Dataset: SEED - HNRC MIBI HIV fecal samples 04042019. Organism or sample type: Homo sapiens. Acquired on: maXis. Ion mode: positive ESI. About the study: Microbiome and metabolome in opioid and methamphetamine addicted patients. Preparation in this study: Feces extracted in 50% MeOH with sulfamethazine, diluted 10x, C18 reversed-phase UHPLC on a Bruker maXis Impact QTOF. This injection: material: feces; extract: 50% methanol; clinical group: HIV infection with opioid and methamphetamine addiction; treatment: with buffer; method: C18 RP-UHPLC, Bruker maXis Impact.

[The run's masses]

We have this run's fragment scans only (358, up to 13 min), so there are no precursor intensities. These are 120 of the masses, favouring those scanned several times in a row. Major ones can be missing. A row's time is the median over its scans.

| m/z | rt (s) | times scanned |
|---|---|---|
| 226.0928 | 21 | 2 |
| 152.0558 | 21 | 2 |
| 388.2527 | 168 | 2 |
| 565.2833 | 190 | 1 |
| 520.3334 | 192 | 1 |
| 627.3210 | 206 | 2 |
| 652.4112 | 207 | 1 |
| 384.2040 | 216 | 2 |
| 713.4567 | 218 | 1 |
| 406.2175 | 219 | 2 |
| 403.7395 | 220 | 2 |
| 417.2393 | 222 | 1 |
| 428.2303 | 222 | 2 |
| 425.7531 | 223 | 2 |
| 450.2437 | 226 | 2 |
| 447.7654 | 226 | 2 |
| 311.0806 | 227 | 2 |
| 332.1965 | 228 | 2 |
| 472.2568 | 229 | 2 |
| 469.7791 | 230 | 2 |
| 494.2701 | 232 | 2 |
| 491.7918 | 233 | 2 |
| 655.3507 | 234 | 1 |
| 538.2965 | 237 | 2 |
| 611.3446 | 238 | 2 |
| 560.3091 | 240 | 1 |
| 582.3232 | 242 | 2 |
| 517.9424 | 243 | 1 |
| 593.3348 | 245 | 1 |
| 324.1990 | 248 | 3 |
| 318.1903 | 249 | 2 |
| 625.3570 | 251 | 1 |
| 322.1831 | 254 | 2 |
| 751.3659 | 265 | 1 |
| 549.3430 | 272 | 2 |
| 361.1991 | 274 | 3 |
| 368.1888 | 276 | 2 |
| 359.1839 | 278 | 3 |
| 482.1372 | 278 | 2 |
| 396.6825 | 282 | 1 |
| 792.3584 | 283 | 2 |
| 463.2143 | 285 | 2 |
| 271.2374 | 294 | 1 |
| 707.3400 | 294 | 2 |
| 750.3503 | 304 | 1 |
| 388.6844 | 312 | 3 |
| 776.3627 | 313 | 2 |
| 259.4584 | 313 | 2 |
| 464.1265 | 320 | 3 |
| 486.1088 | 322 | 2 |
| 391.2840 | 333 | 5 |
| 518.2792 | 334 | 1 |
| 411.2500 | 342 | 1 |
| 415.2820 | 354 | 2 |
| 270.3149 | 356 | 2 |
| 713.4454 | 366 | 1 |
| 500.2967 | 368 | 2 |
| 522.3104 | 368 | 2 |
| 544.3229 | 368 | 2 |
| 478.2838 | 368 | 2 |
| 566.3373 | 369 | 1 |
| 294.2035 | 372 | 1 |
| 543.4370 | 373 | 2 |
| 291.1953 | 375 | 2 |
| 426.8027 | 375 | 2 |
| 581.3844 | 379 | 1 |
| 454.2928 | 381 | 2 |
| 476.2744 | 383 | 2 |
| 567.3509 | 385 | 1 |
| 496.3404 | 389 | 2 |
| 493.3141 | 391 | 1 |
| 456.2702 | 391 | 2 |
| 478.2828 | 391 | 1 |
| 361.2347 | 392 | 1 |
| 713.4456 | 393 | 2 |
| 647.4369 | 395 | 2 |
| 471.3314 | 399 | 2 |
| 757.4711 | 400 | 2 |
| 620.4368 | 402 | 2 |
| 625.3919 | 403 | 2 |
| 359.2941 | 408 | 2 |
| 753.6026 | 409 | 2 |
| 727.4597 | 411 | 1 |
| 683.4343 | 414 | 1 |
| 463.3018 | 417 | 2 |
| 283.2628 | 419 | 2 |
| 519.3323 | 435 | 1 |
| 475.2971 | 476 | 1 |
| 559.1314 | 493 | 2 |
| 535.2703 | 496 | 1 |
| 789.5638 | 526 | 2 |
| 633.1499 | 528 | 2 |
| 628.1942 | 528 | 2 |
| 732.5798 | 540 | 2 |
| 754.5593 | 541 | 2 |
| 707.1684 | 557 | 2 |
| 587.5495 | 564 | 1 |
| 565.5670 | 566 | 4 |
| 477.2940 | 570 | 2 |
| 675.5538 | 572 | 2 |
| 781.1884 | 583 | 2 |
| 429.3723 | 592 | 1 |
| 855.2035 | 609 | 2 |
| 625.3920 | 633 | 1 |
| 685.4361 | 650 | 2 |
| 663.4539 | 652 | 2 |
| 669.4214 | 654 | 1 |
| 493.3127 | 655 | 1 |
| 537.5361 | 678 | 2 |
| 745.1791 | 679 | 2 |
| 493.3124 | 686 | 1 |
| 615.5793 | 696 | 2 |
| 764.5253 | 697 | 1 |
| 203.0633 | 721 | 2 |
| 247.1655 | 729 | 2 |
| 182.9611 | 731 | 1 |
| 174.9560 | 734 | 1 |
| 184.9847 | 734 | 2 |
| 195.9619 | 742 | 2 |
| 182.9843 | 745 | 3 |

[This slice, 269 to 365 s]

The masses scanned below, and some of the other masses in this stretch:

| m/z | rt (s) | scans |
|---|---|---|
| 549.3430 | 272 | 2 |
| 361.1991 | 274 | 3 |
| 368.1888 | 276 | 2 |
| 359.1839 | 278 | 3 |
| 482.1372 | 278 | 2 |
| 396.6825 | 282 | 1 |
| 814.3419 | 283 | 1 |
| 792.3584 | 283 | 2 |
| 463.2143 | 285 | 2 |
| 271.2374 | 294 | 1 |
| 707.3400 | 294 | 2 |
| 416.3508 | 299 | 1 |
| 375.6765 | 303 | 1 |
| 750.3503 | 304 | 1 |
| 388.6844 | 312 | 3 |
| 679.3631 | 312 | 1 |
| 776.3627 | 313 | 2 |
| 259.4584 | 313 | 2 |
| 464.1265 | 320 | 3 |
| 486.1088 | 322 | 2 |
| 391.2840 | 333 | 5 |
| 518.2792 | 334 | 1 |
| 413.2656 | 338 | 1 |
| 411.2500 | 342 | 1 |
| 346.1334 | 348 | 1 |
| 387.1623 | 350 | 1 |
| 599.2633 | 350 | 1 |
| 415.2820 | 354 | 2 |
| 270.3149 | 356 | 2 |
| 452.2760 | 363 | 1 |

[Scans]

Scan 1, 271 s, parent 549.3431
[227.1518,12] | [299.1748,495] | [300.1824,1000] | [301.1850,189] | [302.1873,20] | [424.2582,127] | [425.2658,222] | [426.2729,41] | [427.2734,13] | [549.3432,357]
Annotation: Ion C32H45N4O4+, likely [M+H]+ of C32H44N4O4; structure open. Class: Tetrapyrroles and derivatives. This scan alone may not settle the call.
Assigned peaks:
- m/z 300.1824 C18H24N2O2+•
- m/z 425.2658 C27H37O4+
- m/z 426.2729 C25H36N3O3+
- m/z 549.3432 C32H45N4O4+ (precursor)

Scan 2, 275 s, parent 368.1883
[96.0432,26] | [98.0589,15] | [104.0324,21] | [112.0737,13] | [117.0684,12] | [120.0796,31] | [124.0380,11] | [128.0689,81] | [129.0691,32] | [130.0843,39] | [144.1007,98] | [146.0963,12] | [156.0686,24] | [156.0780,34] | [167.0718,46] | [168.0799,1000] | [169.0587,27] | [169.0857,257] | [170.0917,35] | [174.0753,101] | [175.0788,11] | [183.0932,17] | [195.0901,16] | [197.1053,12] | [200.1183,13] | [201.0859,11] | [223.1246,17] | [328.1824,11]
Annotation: Ion C19H30NO4S+, likely [M+H]+ of C19H29NO4S; structure open. This scan alone may not settle the call.
Assigned peaks:
- m/z 128.0689 C6H10NO2+
- m/z 144.1007 C7H14NO2+
- m/z 168.0799 C12H10N+
- m/z 174.0753 C7H12NO4+

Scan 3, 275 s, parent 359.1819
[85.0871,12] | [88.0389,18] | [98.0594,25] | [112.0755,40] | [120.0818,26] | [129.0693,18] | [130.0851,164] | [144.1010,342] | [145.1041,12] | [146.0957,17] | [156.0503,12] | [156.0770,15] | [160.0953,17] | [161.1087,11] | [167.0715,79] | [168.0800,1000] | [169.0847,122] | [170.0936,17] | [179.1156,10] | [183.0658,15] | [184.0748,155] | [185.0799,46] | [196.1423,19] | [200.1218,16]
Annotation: Fragments with one fitting formula: 144.1010 C7H14NO2+.

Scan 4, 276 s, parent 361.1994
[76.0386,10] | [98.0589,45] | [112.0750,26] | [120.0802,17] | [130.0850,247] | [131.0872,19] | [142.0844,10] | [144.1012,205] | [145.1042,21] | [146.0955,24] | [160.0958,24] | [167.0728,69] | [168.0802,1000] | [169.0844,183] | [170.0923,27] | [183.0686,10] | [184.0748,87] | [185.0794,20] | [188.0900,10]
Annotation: Fragments with one fitting formula: 168.0802 C12H10N+, 144.1012 C7H14NO2+.

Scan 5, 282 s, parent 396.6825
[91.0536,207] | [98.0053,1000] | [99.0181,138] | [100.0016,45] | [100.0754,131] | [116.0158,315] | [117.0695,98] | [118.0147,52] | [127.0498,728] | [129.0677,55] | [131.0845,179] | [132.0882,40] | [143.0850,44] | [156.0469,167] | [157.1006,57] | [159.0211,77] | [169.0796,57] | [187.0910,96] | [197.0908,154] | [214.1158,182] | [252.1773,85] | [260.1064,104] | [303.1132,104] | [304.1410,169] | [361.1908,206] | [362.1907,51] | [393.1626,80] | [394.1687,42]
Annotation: Fragments with one fitting formula: 157.1006 C12H13+, 131.0845 C10H11+, 127.0498 C5H7N2O2+, 117.0695 C9H9+, 100.0754 C5H10NO+, 99.0181 C3H3N2O2+, 91.0536 C7H7+. Possible markers: 91.0536 (benzyl or tropylium).

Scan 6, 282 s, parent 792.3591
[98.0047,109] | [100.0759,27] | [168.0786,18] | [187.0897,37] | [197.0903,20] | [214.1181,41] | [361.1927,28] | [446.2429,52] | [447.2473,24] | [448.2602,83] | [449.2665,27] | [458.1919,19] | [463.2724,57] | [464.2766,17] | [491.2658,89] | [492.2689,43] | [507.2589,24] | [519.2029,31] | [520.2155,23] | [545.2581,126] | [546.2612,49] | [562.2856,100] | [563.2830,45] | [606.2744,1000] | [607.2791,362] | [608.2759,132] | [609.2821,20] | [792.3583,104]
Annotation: [M+H]+ of C40H53N7O6S2; best candidate, uncertain: CN(Cc1csc(C(C)(C)O)n1)C(=O)NC(CCN1CCOCC1)C(=O)NC(CCC(Cc1ccccc1)NC(=O)OCc1cncs1)Cc1ccccc1. Class: Carboxylic acids and derivatives.
Assigned peaks:
- m/z 98.0047 C4H4NS+
- m/z 214.1181 C9H16N3O3+
- m/z 792.3583 C40H54N7O6S2+ (precursor)
Structure candidates for C40H53N7O6S2 [M+H]+, most likely first:
- CN(Cc1csc(C(C)(C)O)n1)C(=O)NC(CCN1CCOCC1)C(=O)NC(CCC(Cc1ccccc1)NC(=O)OCc1cncs1)Cc1ccccc1 (0.60)
- CC(CO)c1nc(CN(C)C(=O)NC(CCN2CCOCC2)C(=O)NC(CCC(Cc2ccccc2)NC(=O)OCc2cncs2)Cc2ccccc2)cs1 (in silico) (0.04)
- other (0.36)

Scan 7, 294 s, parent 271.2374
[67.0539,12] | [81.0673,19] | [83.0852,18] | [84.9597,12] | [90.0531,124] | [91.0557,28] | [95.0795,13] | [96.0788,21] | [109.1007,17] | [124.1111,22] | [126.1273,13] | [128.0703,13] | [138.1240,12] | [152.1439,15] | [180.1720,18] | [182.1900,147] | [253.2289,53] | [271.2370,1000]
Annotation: Best ion formula, uncertain: C15H31N2O2+. This scan alone may not settle the call.

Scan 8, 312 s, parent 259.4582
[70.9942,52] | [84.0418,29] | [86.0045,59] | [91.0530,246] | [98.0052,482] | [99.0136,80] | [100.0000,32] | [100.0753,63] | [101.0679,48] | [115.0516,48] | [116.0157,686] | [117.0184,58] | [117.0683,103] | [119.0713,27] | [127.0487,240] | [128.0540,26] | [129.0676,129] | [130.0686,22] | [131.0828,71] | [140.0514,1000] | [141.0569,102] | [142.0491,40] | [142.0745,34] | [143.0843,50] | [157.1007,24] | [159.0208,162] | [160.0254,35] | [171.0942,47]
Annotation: Unassigned.

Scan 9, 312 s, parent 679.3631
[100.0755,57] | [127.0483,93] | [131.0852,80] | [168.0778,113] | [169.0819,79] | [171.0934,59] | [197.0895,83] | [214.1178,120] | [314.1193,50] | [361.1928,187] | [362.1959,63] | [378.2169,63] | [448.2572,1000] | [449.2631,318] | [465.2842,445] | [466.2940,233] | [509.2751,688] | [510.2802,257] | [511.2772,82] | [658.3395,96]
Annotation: [M+H]+ of C36H50N6O5S; a weak lead is CC(C)c1nc(CN(C)C(=O)NC(CCN2CCOCC2)C(=O)NC(CCC(Cc2ccccc2)NC(=O)O)Cc2ccccc2)cs1 or something close to it.
Assigned peaks:
- m/z 100.0755 C5H10NO+
- m/z 131.0852 C10H11+
- m/z 171.0934 C8H15N2S+
- m/z 214.1178 C9H16N3O3+
- m/z 314.1193 C18H20NO2S+
Structure candidates for C36H50N6O5S [M+H]+, most likely first:
- CC(C)c1nc(CN(C)C(=O)NC(CCN2CCOCC2)C(=O)NC(CCC(Cc2ccccc2)NC(=O)O)Cc2ccccc2)cs1 (0.39)
- other (0.61)

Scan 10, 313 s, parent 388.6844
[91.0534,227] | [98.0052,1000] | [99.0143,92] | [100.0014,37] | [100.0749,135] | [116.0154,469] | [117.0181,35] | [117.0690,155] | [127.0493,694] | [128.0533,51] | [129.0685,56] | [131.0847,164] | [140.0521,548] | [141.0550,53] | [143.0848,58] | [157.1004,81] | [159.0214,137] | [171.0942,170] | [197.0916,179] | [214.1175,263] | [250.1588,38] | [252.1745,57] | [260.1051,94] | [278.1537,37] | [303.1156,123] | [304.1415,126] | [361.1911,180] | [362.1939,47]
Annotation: Fragments with one fitting formula: 157.1004 C12H13+, 143.0848 C11H11+, 131.0847 C10H11+, 129.0685 C10H9+, 127.0493 C5H7N2O2+, 117.0690 C9H9+, 100.0749 C5H10NO+, 91.0534 C7H7+. Possible markers: 91.0534 (benzyl or tropylium).

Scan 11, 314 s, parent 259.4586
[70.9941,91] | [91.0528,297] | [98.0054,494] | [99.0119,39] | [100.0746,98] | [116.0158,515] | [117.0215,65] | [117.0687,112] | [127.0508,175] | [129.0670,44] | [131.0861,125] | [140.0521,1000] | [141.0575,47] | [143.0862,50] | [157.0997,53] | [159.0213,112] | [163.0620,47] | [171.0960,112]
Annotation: Not annotated.

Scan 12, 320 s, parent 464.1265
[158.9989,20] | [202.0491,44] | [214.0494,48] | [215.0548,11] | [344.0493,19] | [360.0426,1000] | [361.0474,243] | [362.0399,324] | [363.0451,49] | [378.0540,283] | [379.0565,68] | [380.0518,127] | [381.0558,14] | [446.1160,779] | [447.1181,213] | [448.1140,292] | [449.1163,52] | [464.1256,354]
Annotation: The ion is C23H24ClFNO6+.

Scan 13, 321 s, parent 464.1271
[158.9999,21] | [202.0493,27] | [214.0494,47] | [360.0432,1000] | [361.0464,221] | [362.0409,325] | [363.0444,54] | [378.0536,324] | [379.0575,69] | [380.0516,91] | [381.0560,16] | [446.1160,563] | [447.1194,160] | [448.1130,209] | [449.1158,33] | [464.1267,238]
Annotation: Best ion formula, uncertain: C23H24ClFNO6+. This scan alone may not settle the call.

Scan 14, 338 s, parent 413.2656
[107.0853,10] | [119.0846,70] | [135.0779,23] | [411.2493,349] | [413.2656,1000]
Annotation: The ion is C24H38NaO4+.

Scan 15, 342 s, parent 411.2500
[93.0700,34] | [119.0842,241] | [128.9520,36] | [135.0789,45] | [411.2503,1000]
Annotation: Best ion formula, uncertain: C24H36NaO4+.
Assigned peaks:
- m/z 93.0700 C7H9+
- m/z 119.0842 C9H11+
- m/z 135.0789 C9H11O+
- m/z 411.2503 C24H36NaO4+ (precursor)

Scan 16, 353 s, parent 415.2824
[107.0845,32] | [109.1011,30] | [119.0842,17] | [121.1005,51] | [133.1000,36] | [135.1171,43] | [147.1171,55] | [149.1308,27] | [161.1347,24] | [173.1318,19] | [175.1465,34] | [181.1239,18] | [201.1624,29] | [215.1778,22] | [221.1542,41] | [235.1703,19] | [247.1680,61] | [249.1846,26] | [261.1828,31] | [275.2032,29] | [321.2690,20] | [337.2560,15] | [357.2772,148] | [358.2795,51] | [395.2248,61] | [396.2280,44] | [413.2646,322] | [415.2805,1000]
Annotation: The ion is C24H40NaO4+.

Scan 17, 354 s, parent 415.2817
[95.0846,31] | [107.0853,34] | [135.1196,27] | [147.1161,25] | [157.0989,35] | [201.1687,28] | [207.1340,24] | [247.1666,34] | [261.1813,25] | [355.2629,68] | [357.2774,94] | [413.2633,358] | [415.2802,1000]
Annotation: The ion is C24H40NaO4+.

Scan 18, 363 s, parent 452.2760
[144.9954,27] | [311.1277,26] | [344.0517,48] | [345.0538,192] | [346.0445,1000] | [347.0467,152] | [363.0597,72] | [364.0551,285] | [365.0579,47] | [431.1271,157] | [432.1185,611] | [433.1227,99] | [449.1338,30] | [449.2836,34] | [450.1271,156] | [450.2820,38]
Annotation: The ion is C21H43NO7P+. This scan alone may not settle the call. Much of the strong signal is not assigned to this ion.

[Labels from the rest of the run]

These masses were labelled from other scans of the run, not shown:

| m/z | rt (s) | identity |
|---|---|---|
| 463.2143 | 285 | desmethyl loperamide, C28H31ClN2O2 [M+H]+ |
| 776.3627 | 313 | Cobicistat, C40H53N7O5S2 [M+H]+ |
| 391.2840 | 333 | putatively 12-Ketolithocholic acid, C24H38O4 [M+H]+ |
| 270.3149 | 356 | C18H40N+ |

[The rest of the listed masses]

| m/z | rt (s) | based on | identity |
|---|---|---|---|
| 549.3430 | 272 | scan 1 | probably C32H44N4O4 [M+H]+ |
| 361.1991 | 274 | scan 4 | no label |
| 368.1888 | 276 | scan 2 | probably C19H29NO4S [M+H]+ |
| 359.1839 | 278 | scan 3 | no label |
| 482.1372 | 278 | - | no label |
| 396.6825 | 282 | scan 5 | no label |
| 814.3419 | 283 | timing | probably [M+Na]+ of the molecule that gives 792.3584 (C40H53N7O6S2) |
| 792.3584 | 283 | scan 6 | tentatively CN(Cc1csc(C(C)(C)O)n1)C(=O)NC(CCN1CCOCC1)C(=O)NC(CCC(Cc1ccccc1)NC(=O)OCc1cncs1)Cc1ccccc1, C40H53N7O6S2 [M+H]+ |
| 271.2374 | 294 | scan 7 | tentatively C15H31N2O2+ |
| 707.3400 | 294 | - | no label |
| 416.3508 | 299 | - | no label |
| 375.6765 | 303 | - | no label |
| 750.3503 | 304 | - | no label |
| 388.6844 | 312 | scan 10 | no label |
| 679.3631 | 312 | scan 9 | tentatively CC(C)c1nc(CN(C)C(=O)NC(CCN2CCOCC2)C(=O)NC(CCC(Cc2ccccc2)NC(=O)O)Cc2ccccc2)cs1 or an isomer, C36H50N6O5S [M+H]+ |
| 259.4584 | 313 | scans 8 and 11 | no label |
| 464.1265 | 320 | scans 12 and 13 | probably C23H24ClFNO6+ |
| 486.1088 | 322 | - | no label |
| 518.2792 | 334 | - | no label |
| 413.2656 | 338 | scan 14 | probably C24H38NaO4+ |
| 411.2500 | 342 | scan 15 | tentatively C24H36NaO4+ |
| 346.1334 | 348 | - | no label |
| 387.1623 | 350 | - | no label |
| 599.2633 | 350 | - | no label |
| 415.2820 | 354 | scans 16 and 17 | probably C24H40NaO4+ |
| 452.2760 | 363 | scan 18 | probably C21H43NO7P+ (the spectrum may be mixed) |

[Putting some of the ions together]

- At 283 s, 2 masses probably come from one molecule, tentatively CN(Cc1csc(C(C)(C)O)n1)C(=O)NC(CCN1CCOCC1)C(=O)NC(CCC(Cc1ccccc1)NC(=O)OCc1cncs1)Cc1ccccc1 (C40H53N7O6S2): 792.3584 [M+H]+ and 814.3419 [M+Na]+.